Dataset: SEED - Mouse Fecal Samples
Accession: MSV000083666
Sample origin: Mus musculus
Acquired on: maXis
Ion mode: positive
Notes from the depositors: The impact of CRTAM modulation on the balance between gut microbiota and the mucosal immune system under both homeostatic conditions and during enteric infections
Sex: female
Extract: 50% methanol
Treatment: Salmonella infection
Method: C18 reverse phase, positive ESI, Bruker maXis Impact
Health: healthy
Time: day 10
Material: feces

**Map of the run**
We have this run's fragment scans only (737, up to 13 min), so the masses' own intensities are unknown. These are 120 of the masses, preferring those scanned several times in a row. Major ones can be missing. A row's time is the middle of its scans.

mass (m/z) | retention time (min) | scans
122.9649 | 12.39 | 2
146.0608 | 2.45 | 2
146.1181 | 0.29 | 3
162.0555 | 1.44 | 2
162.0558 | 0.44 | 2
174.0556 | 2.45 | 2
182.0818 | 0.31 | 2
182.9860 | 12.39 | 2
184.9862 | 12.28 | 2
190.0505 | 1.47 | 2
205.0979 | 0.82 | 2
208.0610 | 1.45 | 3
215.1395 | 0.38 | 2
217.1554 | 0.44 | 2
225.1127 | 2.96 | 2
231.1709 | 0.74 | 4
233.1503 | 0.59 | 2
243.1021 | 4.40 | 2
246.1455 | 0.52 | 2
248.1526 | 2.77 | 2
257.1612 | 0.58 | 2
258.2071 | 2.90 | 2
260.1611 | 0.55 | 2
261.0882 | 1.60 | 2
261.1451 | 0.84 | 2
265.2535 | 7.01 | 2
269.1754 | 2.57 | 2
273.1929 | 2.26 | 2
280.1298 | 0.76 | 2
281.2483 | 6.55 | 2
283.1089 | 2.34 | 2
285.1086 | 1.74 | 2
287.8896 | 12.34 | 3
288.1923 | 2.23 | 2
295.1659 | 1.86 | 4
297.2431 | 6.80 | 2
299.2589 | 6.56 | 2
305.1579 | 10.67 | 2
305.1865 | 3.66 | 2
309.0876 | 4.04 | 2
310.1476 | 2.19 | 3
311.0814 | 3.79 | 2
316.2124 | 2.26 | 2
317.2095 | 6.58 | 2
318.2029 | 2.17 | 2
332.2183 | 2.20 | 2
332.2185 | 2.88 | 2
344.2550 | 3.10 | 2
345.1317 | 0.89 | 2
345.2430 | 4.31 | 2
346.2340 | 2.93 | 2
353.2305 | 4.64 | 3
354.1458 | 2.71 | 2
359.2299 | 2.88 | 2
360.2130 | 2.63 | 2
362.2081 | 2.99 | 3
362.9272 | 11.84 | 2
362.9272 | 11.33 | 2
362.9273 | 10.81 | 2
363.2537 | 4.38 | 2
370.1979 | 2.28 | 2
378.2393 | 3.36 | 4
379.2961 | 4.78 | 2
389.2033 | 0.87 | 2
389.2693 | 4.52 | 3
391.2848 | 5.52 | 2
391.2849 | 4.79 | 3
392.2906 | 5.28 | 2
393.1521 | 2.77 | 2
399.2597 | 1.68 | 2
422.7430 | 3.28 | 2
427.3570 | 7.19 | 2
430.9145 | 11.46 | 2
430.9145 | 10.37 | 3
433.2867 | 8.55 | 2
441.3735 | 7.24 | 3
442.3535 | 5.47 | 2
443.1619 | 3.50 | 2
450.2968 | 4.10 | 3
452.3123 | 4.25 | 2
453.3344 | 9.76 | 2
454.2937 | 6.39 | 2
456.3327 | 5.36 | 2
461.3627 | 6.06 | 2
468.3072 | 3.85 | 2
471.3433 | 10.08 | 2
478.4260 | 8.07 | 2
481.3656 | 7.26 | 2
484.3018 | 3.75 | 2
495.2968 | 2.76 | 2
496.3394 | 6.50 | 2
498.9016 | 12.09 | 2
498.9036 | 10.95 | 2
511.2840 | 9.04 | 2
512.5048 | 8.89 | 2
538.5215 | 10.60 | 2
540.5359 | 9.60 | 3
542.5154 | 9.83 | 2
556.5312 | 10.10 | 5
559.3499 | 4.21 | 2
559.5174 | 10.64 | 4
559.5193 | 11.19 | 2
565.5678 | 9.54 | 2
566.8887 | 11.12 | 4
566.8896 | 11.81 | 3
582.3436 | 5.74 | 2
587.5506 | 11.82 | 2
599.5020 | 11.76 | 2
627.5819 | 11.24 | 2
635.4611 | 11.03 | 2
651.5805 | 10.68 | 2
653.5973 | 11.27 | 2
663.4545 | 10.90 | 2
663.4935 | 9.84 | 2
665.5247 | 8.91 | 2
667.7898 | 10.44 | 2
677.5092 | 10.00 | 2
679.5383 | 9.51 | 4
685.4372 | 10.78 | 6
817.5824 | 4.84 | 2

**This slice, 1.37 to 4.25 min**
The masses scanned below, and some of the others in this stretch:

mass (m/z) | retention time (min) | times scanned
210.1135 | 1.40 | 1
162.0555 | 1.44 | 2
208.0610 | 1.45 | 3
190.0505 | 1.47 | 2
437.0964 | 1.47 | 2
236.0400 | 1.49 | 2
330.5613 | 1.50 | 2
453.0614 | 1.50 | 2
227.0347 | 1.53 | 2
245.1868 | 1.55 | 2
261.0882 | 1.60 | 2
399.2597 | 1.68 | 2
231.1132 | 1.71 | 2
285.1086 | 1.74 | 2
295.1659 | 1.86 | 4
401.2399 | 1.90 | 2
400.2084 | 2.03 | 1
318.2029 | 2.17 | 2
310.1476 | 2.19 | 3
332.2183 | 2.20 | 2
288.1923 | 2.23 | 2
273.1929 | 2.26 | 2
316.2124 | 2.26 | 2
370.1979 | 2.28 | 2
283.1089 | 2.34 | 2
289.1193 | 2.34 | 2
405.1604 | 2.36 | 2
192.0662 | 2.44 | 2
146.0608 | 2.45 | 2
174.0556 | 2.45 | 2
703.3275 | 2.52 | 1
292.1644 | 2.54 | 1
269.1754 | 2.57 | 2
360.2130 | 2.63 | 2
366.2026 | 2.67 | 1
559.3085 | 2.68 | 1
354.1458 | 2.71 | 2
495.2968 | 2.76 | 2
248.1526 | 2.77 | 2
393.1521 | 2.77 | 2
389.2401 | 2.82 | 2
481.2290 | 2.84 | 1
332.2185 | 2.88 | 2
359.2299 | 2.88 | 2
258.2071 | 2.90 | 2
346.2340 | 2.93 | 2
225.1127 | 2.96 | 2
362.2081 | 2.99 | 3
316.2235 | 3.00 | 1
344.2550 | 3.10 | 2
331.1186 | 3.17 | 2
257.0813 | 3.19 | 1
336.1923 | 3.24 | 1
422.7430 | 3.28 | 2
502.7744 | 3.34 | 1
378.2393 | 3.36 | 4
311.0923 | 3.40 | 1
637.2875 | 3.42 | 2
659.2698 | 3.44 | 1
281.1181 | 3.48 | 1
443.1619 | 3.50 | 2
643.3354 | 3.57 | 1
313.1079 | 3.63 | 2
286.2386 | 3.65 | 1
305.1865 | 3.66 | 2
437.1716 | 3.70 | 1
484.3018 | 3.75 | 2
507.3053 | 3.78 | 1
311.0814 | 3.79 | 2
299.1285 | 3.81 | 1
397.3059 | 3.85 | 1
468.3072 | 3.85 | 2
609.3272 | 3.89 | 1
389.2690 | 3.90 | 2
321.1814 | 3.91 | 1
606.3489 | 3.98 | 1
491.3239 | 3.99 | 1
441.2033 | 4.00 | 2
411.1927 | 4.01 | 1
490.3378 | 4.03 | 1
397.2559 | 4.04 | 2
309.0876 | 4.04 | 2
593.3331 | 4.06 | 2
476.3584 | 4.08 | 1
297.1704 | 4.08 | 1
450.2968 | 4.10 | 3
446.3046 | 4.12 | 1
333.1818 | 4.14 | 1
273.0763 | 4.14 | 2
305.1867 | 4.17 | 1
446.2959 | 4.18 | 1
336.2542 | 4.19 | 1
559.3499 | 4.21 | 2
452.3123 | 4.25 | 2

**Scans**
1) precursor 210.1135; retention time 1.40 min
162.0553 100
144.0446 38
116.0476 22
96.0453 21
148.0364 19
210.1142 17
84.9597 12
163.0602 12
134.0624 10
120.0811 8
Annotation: Ion formula probably C11H16NO3+. The call may need more than this one scan. (p = 0.58).
Annotated peaks: 210.1142 precursor; 162.0553 C9H8NO2+; 144.0446 C9H6NO+; 120.0811 C8H10N+ (C3H6O3 lost); 96.0453 C5H6NO+ (C6H10O2 lost)

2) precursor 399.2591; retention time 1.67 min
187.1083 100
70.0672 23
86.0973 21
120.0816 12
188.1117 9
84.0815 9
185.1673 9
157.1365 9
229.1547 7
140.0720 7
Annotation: C19H35N4O5+; most likely C19H34N4O5 as [M+H]+. No structure assigned. (p = 0.76).
Annotated peaks: 229.1547 C11H21N2O3+ (C8H14N2O2 lost); 187.1083 C8H15N2O3+; 140.0720 C7H10NO2+; 120.0816 C8H10N+; 86.0973 C5H12N+; 84.0815 C5H10N+
Ranked candidates for C19H34N4O5 [M+H]+: CCC(C)C(NC(=O)C(N)C(C)C)C(=O)N1CCCC1C(=O)NC(C)C(=O)O (in silico) 7%; CC(C)CC(N)C(=O)NC(C(=O)N1CCCC1C(=O)NC(C)C(=O)O)C(C)C (in silico) 5%; CCC(C)C(N)C(=O)NC(C(=O)N1CCCC1C(=O)NC(C)C(=O)O)C(C)C (in silico) 3%; CC(C)CC(NC(=O)C(N)C(C)C)C(=O)N1CCCC1C(=O)NC(C)C(=O)O (in silico) 3%; none of these 82%

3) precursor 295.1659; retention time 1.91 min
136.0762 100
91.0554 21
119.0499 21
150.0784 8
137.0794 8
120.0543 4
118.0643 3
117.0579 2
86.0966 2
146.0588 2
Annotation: [M+H]+ of C15H22N2O4: H-Tyr-Leu-OH, CC(C)CC(NC(=O)C(N)Cc1ccc(O)cc1)C(=O)O, or an isomer much like it. (p = 0.95). Class: Carboxylic acids and derivatives.
Annotated peaks: 136.0762 C8H10NO+ (C7H13NO3 lost); 119.0499 C8H7O+ (C7H16N2O3 lost); 91.0554 C7H7+
Ranked candidates for C15H22N2O4 [M+H]+: H-Tyr-Leu-OH, CC(C)CC(NC(=O)C(N)Cc1ccc(O)cc1)C(=O)O 40%; H-Tyr-Ile-OH, CCC(C)C(NC(=O)C(N)Cc1ccc(O)cc1)C(=O)O 9%; none of these 51%

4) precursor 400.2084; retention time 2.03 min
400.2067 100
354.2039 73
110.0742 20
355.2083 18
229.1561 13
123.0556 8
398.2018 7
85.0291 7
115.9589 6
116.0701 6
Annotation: Mass differences fit CH2O2 to 354.2039. Fragments with one fitting formula: 85.0291 C4H5O2+.

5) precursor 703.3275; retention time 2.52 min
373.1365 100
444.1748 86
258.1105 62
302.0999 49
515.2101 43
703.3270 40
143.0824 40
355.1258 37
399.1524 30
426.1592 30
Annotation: C28H47N8O13+; most likely C28H46N8O13 as [M+H]+. No structure assigned. (p = 0.85). Class: Polypeptides.
Annotated peaks: 703.3270 precursor; 426.1592 C12H24N7O10+; 143.0824 C6H11N2O2+

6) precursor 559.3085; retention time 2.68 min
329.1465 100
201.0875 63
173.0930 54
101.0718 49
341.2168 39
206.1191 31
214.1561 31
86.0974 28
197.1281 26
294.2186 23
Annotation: Fragments with one fitting formula: 101.0718 C4H9N2O+, 86.0974 C5H12N+. Often a marker: 86.0974 (leucine or isoleucine immonium); isomers are possible.

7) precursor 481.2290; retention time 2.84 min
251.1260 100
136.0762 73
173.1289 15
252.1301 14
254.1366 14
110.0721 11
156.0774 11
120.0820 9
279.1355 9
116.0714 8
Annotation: Fragments with one fitting formula: 156.0774 C6H10N3O2+, 120.0820 C8H10N+, 116.0714 C5H10NO2+.

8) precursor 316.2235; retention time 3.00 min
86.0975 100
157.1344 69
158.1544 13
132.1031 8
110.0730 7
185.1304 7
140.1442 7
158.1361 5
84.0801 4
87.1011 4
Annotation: C15H30N3O4+; most likely C15H29N3O4 as [M+H]+. No structure assigned. (p = 0.95).
Annotated peaks: 185.1304 C9H17N2O2+ (C6H13NO2 lost); 158.1544 C9H20NO+ (C6H10N2O3 lost); 157.1344 C8H17N2O+ (C7H13NO3 lost); 140.1442 C9H18N+ (C6H12N2O4 lost); 132.1031 C6H14NO2+ (C9H16N2O2 lost); 86.0975 C5H12N+
Ranked candidates for C15H29N3O4 [M+H]+: Ala-Ile-Ile, CCC(C)C(NC(=O)C(NC(=O)C(C)N)C(C)CC)C(=O)O 8%; Ala-Ile-Leu, CCC(C)C(NC(=O)C(C)N)C(=O)NC(CC(C)C)C(=O)O 6%; Ala-Leu-Ile, CCC(C)C(NC(=O)C(CC(C)C)NC(=O)C(C)N)C(=O)O 5%; Ala-Leu-Leu, CC(C)CC(NC(=O)C(CC(C)C)NC(=O)C(C)N)C(=O)O 3%; none of these 78%

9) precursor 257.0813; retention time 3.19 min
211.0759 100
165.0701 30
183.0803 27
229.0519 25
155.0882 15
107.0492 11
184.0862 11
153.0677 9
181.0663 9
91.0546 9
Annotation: C15H13O4+; most likely C15H12O4 as [M+H]+. No structure assigned. (p = 0.81).
Annotated peaks: 229.0519 C13H9O4+ (C2H4 lost); 211.0759 C14H11O2+ (CH2O2 lost); 183.0803 C13H11O+ (C2H2O3 lost); 181.0663 C13H9O+ (C2H4O3 lost); 165.0701 C13H9+ (C2H4O4 lost); 107.0492 C7H7O+ (C8H6O3 lost); 91.0546 C7H7+ (C8H6O4 lost)
Ranked candidates for C15H12O4 [M+H]+: 2-pyrano[4,3-c]chromen-9-ylpropanoic acid, CC(C(=O)O)c1ccc2c(c1)C1=COC=CC1=CO2 17%; 2-dibenzo-p-dioxin-2-ylpropanoic acid, CC(C(=O)O)c1ccc2c(c1)Oc1ccccc1O2 4%; none of these 79%

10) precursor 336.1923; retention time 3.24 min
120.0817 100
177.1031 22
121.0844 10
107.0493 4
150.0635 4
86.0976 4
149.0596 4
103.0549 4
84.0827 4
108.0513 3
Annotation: C17H26N3O4+; most likely C17H25N3O4 as [M+H]+. No structure assigned. (p = 0.91).
Annotated peaks: 177.1031 C10H13N2O+ (C7H13NO3 lost); 120.0817 C8H10N+; 107.0493 C7H7O+; 86.0976 C5H12N+
Ranked candidates for C17H25N3O4 [M+H]+: Gly-Phe-Leu, CC(C)CC(NC(=O)C(Cc1ccccc1)NC(=O)CN)C(=O)O 20%; Gly-Phe-Ile, CCC(C)C(NC(=O)C(Cc1ccccc1)NC(=O)CN)C(=O)O 6%; Phe-Gly-Leu, CC(C)CC(NC(=O)CNC(=O)C(N)Cc1ccccc1)C(=O)O 3%; none of these 71%

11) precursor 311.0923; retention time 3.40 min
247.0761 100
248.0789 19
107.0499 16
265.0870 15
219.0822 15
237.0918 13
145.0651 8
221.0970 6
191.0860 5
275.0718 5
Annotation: C18H15O5+; most likely C18H14O5 as [M+H]+. No structure assigned. (p = 0.88).
Annotated peaks: 275.0718 C18H11O3+ (2 H2O lost); 265.0870 C17H13O3+ (CH2O2 lost); 247.0761 C17H11O2+ (CH2O2 + H2O lost); 237.0918 C16H13O2+ (C2H2O3 lost); 221.0970 C16H13O+ (C2H2O4 lost); 219.0822 C16H11O+ (C2H4O4 lost); 191.0860 C15H11+ (C3H4O5 lost); 145.0651 C10H9O+ (C8H6O4 lost); 107.0499 C7H7O+

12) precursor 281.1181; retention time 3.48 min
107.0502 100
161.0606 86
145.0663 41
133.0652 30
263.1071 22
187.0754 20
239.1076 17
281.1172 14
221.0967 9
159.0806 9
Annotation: Composition C18H17O3+; not identified further. (p = 1.00).
Annotated peaks: 281.1172 precursor; 263.1071 C18H15O2+ (H2O lost); 239.1076 C16H15O2+ (C2H2O lost); 221.0967 C16H13O+ (C2H4O2 lost); 187.0754 C12H11O2+ (C6H6O lost); 161.0606 C10H9O2+ (C8H8O lost); 159.0806 C11H11O+ (C7H6O2 lost); 145.0663 C10H9O+ (C8H8O2 lost); 133.0652 C9H9O+ (C9H8O2 lost); 107.0502 C7H7O+ (C11H10O2 lost)
Ranked candidates: Enterolactone, O=C1OCC(Cc2cccc(O)c2)C1Cc1cccc(O)c1 as [M+H-H2O]+ 24%; O=CC(=Cc1ccc(O)cc1)CC=Cc1ccc(O)cc1 as [M+H]+ 9%; none of these 67%

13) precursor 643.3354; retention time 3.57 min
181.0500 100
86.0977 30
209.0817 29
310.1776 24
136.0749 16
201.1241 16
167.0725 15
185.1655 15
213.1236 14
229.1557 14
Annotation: Fragments with one fitting formula: 86.0977 C5H12N+. Often a marker: 86.0977 (leucine or isoleucine immonium); isomers are possible.

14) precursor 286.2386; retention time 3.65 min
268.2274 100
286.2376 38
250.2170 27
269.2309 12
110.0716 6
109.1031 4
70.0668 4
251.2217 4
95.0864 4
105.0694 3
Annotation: C16H32NO3+; most likely C16H31NO3 as [M+H]+. No structure assigned. (p = 0.95).
Annotated peaks: 286.2376 precursor; 268.2274 C16H30NO2+ (H2O lost); 250.2170 C16H28NO+ (2 H2O lost)
Ranked candidates for C16H31NO3 [M+H]+: CC1NC(CCCCCCCCCC(=O)O)CCC1O (in silico) 14%; none of these 86%

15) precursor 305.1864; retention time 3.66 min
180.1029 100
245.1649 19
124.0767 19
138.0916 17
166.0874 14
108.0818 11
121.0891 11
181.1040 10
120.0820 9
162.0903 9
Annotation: Composition C17H25N2O3+; not identified further. (p = 0.98).
Annotated peaks: 245.1649 C15H21N2O+ (C2H4O2 lost); 180.1029 C10H14NO2+ (C7H11NO lost); 166.0874 C9H12NO2+ (C8H13NO lost); 138.0916 C8H12NO+ (C9H13NO2 lost); 124.0767 C7H10NO+ (C10H15NO2 lost); 121.0891 C8H11N+•; 120.0820 C8H10N+ (C9H15NO3 lost); 108.0818 C7H10N+ (C10H15NO3 lost)

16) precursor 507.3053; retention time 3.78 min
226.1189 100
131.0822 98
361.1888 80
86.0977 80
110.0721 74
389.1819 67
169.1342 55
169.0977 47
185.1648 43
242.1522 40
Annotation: Fragments with one fitting formula: 131.0822 C5H11N2O2+, 86.0977 C5H12N+. Often a marker: 86.0977 (leucine or isoleucine immonium); isomers are possible.

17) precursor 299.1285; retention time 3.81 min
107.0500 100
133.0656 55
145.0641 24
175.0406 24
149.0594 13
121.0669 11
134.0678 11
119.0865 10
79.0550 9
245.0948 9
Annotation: Composition C18H19O4+; not identified further. (p = 1.00).
Annotated peaks: 175.0406 C10H7O3+ (C8H12O lost); 133.0656 C9H9O+ (C9H10O3 lost); 119.0865 C9H11+ (C9H8O4 lost); 107.0500 C7H7O+ (C11H12O3 lost); 79.0550 C6H7+
Ranked candidates for C18H18O4 [M+H]+: Enterolactone, O=C1OCC(Cc2cccc(O)c2)C1Cc1cccc(O)c1 7%; 3,4-bis[(4-hydroxyphenyl)methyl]oxolan-2-one, O=C1OCC(Cc2ccc(O)cc2)C1Cc1ccc(O)cc1 3%; none of these 90%

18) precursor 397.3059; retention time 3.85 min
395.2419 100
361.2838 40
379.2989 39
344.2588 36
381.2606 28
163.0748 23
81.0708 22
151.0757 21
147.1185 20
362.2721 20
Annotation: Fragments with one fitting formula: 147.1185 C11H15+, 81.0708 C6H9+.

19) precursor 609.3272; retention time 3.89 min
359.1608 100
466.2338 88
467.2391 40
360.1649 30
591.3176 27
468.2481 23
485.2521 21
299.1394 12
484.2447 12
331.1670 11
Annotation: C33H45N4O7+; most likely C33H44N4O7 as [M+H]+. No structure assigned. (p = 0.99). Class: Tetrapyrroles and derivatives.
Annotated peaks: 591.3176 C33H43N4O6+ (H2O lost); 485.2521 C26H35N3O6+•; 484.2447 C26H34N3O6+ (C7H11NO lost); 466.2338 C26H32N3O5+ (C7H13NO2 lost); 359.1608 C19H23N2O5+; 331.1670 C18H23N2O4+; 299.1394 C17H19N2O3+

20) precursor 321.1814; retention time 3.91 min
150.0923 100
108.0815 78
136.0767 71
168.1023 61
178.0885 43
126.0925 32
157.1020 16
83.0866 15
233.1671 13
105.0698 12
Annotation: C17H25N2O4+; most likely C17H24N2O4 as [M+H]+. No structure assigned. (p = 0.86).
Annotated peaks: 233.1671 C14H21N2O+ (C3H4O3 lost); 168.1023 C9H14NO2+ (C8H11NO2 lost); 157.1020 C12H13+ (C5H12N2O4 lost); 150.0923 C9H12NO+ (C8H13NO3 lost); 136.0767 C8H10NO+ (C9H15NO3 lost); 126.0925 C7H12NO+ (C10H13NO3 lost); 108.0815 C7H10N+; 105.0698 C8H9+; 83.0866 C6H11+

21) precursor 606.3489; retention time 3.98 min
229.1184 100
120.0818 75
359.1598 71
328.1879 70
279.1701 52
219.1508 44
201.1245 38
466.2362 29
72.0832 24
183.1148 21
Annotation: C30H48N5O8+; most likely C30H47N5O8 as [M+H]+. No structure assigned. (p = 0.96). Class: Polypeptides.
Annotated peaks: 328.1879 C15H26N3O5+; 229.1184 C10H17N2O4+; 219.1508 C13H19N2O+; 201.1245 C9H17N2O3+; 183.1148 C9H15N2O2+; 120.0818 C8H10N+

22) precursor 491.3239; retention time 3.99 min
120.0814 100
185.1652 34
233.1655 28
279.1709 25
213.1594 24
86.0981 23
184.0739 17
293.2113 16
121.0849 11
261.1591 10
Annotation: Tentatively CC(C)CC(N)C(=O)NC(CC(C)C)C(=O)NC(C(=O)NC(Cc1ccccc1)C(=O)O)C(C)C or a related isomer (C26H42N4O5, [M+H]+). (p = 0.52).
Annotated peaks: 279.1709 C15H23N2O3+; 233.1655 C14H21N2O+; 185.1652 C10H21N2O+; 120.0814 C8H10N+

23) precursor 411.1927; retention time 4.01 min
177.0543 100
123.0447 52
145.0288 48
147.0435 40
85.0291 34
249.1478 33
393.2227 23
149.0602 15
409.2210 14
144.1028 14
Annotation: C23H27N2O5+; most likely C23H26N2O5 as [M+H]+. No structure assigned.

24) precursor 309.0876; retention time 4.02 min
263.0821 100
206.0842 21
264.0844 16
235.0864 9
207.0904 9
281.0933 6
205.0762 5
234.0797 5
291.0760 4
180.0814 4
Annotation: Likely Flazin, O=C(O)c1cc2c([nH]c3ccccc32)c(-c2ccc(CO)o2)n1 (C17H12N2O4, [M+H]+). (p = 0.81). Class: Harmala alkaloids.
Annotated peaks: 281.0933 C16H13N2O3+ (CO lost); 263.0821 C16H11N2O2+ (CH2O2 lost); 235.0864 C15H11N2O+ (C2H2O3 lost); 206.0842 C14H10N2+•; 205.0762 C14H9N2+ (C3H4O4 lost)
Ranked candidates for C17H12N2O4 [M+H]+: Flazin, O=C(O)c1cc2c([nH]c3ccccc32)c(-c2ccc(CO)o2)n1 81%; none of these 19%

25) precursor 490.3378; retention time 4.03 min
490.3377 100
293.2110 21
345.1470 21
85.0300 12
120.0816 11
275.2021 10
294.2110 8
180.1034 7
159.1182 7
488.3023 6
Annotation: Fragments with one fitting formula: 159.1182 C12H15+, 120.0816 C8H10N+. Often a marker: 120.0816 (phenylalanine immonium); isomers are possible.

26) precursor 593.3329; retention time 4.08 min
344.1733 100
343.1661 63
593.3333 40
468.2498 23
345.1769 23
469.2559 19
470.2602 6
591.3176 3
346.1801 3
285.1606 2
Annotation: C33H45N4O6+; most likely C33H44N4O6 as [M+H]+. No structure assigned. (p = 0.73). Class: Tetrapyrroles and derivatives.
Annotated peaks: 593.3333 precursor; 468.2498 C26H34N3O5+ (C7H11NO lost); 344.1733 C19H24N2O4+•; 343.1661 C19H23N2O4+
Ranked candidates for C33H44N4O6 [M+H]+: CCC1=C(C)C(Cc2[nH]c(C=C3N=C(CC4NC(=O)C(C)C4CC)C(C)=C3CCC(=O)O)c(CCC(=O)O)c2C)NC1=O (in silico) 16%; none of these 84%

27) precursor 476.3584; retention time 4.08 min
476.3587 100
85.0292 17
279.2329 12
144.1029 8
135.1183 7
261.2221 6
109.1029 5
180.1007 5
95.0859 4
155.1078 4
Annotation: Tentatively the lipid CAR 18:0;O3 (C25H49NO7, [M+H]+). A better scan would help confirm this. (p = 0.69).
Annotated peaks: 476.3587 precursor; 261.2221 C18H29O+; 155.1078 C9H15O2+; 144.1029 C7H14NO2+; 135.1183 C10H15+; 95.0859 C7H11+; 85.0292 C4H5O2+

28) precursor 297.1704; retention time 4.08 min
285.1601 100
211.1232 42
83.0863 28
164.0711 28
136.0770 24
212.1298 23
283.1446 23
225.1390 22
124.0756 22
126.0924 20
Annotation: Fragments with one fitting formula: 136.0770 C8H10NO+, 126.0924 C7H12NO+, 83.0863 C6H11+. Often a marker: 136.0770 (tyrosine immonium); isomers are possible.

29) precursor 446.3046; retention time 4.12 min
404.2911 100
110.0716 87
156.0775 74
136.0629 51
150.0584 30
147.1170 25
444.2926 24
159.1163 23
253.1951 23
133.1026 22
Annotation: Fragments with one fitting formula: 147.1170 C11H15+, 133.1026 C10H13+, 110.0716 C5H8N3+. Often a marker: 110.0716 (histidine immonium); isomers are possible.

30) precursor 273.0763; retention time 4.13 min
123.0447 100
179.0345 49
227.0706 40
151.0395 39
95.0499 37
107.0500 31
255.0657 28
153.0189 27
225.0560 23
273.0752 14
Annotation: Tentatively BIDD:ER0071, O=C1c2c(O)cc(O)cc2OCC1c1ccc(O)cc1 (C15H12O5, [M+H]+). (p = 0.52). Class: Isoflavonoids.
Annotated peaks: 273.0752 precursor; 255.0657 C15H11O4+ (H2O lost); 227.0706 C14H11O3+ (CH2O2 lost); 225.0560 C14H9O3+ (CH4O2 lost); 179.0345 C9H7O4+ (C6H6O lost); 153.0189 C7H5O4+ (C8H8O lost); 151.0395 C8H7O3+ (C7H6O2 lost); 123.0447 C7H7O2+ (C8H6O3 lost); 107.0500 C7H7O+ (C8H6O4 lost); 95.0499 C6H7O+ (C9H6O4 lost)
Ranked candidates for C15H12O5 [M+H]+: BIDD:ER0071, O=C1c2c(O)cc(O)cc2OCC1c1ccc(O)cc1 52%; 6-Hydroxydihydrodaidzein, O=C1c2cc(O)c(O)cc2OCC1c1ccc(O)cc1 18%; 8-Hydroxydihydrodaidzein, O=C1c2ccc(O)c(O)c2OCC1c1ccc(O)cc1 5%; 7,8-dihydroxy-3-(4-hydroxyphenyl)-3,4-dihydrochromen-2-one, O=C1Oc2c(ccc(O)c2O)CC1c1ccc(O)cc1 4%; none of these 21%

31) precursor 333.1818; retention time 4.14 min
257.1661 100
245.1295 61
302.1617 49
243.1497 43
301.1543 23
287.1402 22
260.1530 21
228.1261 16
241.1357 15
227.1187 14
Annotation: C18H25N2O4+; most likely C18H24N2O4 as [M+H]+. No structure assigned. (p = 0.90).
Annotated peaks: 287.1402 C16H19N2O3+ (C2H6O lost); 260.1530 C15H20N2O2+•; 257.1661 C16H21N2O+ (C2H4O3 lost); 245.1295 C14H17N2O2+ (C4H8O2 lost); 243.1497 C15H19N2O+ (C3H6O3 lost); 241.1357 C15H17N2O+ (C3H8O3 lost); 228.1261 C14H16N2O+•; 227.1187 C14H15N2O+ (C4H10O3 lost)

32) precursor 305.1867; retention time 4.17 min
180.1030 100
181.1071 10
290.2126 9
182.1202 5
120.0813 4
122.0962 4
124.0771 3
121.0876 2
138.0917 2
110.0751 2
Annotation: Ranked ion formulas (unconfirmed): C17H25N2O3+ 0.44.

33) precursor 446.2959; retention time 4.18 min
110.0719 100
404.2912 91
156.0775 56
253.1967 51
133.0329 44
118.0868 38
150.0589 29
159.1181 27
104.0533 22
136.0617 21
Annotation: Fragments with one fitting formula: 159.1181 C12H15+, 118.0868 C5H12NO2+.

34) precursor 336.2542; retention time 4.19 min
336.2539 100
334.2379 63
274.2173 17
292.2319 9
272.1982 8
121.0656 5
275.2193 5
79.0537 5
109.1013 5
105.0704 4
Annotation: Composition C20H34NO3+; not identified further.

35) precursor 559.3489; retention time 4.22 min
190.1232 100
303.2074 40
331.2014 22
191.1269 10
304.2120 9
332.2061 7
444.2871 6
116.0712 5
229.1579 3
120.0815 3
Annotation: C30H47N4O6+; most likely C30H46N4O6 as [M+H]+. No structure assigned. (p = 0.73).
Annotated peaks: 444.2871 C25H38N3O4+ (C5H9NO2 lost); 303.2074 C18H27N2O2+; 190.1232 C12H16NO+; 116.0712 C5H10NO2+

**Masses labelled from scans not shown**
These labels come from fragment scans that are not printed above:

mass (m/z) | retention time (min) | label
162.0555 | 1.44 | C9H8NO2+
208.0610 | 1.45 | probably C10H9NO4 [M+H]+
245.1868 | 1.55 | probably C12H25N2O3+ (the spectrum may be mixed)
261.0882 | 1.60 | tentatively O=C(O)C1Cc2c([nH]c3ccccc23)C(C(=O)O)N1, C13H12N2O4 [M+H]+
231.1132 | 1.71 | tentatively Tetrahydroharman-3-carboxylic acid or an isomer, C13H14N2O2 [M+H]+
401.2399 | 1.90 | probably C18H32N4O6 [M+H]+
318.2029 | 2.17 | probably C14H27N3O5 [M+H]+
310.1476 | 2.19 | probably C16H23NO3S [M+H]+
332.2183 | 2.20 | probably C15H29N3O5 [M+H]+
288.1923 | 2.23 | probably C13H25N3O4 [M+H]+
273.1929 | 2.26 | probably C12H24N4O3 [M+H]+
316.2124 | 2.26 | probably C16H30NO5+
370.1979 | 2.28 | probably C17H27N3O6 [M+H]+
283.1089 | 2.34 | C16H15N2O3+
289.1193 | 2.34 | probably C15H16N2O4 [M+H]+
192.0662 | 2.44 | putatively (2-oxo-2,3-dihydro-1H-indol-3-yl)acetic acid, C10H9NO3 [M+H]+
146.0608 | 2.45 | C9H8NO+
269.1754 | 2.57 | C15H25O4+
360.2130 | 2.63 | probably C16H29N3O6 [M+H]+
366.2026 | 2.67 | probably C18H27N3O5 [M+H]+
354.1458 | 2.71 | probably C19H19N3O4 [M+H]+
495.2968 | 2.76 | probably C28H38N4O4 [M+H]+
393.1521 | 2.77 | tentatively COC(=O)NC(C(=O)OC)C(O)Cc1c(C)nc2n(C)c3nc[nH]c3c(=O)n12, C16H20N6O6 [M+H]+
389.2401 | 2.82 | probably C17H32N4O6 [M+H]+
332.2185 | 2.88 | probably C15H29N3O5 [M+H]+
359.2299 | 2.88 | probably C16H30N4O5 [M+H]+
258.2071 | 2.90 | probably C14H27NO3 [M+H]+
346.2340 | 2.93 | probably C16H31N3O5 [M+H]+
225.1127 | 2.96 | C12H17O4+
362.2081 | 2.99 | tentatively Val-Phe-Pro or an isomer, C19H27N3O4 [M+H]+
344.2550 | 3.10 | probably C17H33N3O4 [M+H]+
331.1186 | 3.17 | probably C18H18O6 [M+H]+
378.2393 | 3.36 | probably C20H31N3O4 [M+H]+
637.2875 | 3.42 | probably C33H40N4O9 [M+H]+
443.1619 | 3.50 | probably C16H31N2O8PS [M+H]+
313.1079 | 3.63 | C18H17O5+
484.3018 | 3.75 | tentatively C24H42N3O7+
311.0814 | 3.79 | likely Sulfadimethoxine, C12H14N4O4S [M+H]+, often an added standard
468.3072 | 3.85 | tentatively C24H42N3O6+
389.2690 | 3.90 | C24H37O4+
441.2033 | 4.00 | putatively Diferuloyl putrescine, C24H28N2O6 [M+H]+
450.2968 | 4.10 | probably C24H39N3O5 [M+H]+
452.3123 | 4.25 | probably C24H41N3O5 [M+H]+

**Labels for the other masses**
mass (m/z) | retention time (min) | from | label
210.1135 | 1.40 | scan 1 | tentatively C11H16NO3+
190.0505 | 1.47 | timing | probably [M+H-H2O]+ of the molecule that gives 208.0610 (C10H9NO4)
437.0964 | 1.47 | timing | probably [2M+Na]+ of the molecule that gives 208.0610 (C10H9NO4)
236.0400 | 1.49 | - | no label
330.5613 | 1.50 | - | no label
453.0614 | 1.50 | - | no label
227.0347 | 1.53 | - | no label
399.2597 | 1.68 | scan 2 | probably C19H34N4O5 [M+H]+
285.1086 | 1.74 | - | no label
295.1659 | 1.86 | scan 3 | H-Tyr-Leu-OH or an isomer, C15H22N2O4 [M+H]+
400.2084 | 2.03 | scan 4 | no label
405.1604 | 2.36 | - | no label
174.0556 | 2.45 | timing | probably [M+H-H2O]+ of the molecule that gives 192.0662 (putatively (2-oxo-2,3-dihydro-1H-indol-3-yl)acetic acid)
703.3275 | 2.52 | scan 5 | probably C28H46N8O13 [M+H]+
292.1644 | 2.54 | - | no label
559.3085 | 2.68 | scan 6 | no label
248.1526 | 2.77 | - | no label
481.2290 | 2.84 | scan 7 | no label
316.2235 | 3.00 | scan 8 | probably C15H29N3O4 [M+H]+
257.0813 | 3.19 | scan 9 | probably C15H12O4 [M+H]+
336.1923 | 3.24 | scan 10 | probably C17H25N3O4 [M+H]+
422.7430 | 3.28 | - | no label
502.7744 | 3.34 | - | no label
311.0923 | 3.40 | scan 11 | probably C18H14O5 [M+H]+
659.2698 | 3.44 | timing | probably [M+Na]+ of the molecule that gives 637.2875 (C33H40N4O9)
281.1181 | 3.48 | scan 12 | C18H17O3+
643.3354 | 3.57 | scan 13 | no label
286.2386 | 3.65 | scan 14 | probably C16H31NO3 [M+H]+
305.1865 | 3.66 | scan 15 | C17H25N2O3+
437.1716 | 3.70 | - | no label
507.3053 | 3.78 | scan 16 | no label
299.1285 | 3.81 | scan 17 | C18H19O4+
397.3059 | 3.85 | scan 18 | no label
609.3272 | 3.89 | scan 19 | probably C33H44N4O7 [M+H]+
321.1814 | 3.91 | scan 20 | probably C17H24N2O4 [M+H]+
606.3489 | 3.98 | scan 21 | probably C30H47N5O8 [M+H]+
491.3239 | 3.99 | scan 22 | tentatively CC(C)CC(N)C(=O)NC(CC(C)C)C(=O)NC(C(=O)NC(Cc1ccccc1)C(=O)O)C(C)C or an isomer, C26H42N4O5 [M+H]+
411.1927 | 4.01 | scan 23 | probably C23H26N2O5 [M+H]+
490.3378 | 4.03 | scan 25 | no label
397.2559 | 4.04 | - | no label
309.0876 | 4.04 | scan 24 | likely Flazin, C17H12N2O4 [M+H]+
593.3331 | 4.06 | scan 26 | probably C33H44N4O6 [M+H]+
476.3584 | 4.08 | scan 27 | tentatively CAR 18:0;O3, C25H49NO7 [M+H]+
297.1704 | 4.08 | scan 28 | no label
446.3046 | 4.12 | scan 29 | no label
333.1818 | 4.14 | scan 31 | probably C18H24N2O4 [M+H]+
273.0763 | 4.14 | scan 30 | tentatively BIDD:ER0071, C15H12O5 [M+H]+
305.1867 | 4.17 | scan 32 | no label
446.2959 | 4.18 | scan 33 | no label
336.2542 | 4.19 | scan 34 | probably C20H34NO3+
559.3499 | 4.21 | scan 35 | probably C30H46N4O6 [M+H]+

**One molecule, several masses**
- At 1.45 min, 3 masses probably come from one molecule, C10H9NO4: 208.0610 [M+H]+, 190.0505 [M+H-H2O]+ and 437.0964 [2M+Na]+.
- At 2.44 min, 2 masses probably come from one molecule, putatively (2-oxo-2,3-dihydro-1H-indol-3-yl)acetic acid (C10H9NO3): 192.0662 [M+H]+ and 174.0556 [M+H-H2O]+.
- At 3.42 min, 2 masses probably come from one molecule, C33H40N4O9: 637.2875 [M+H]+ and 659.2698 [M+Na]+.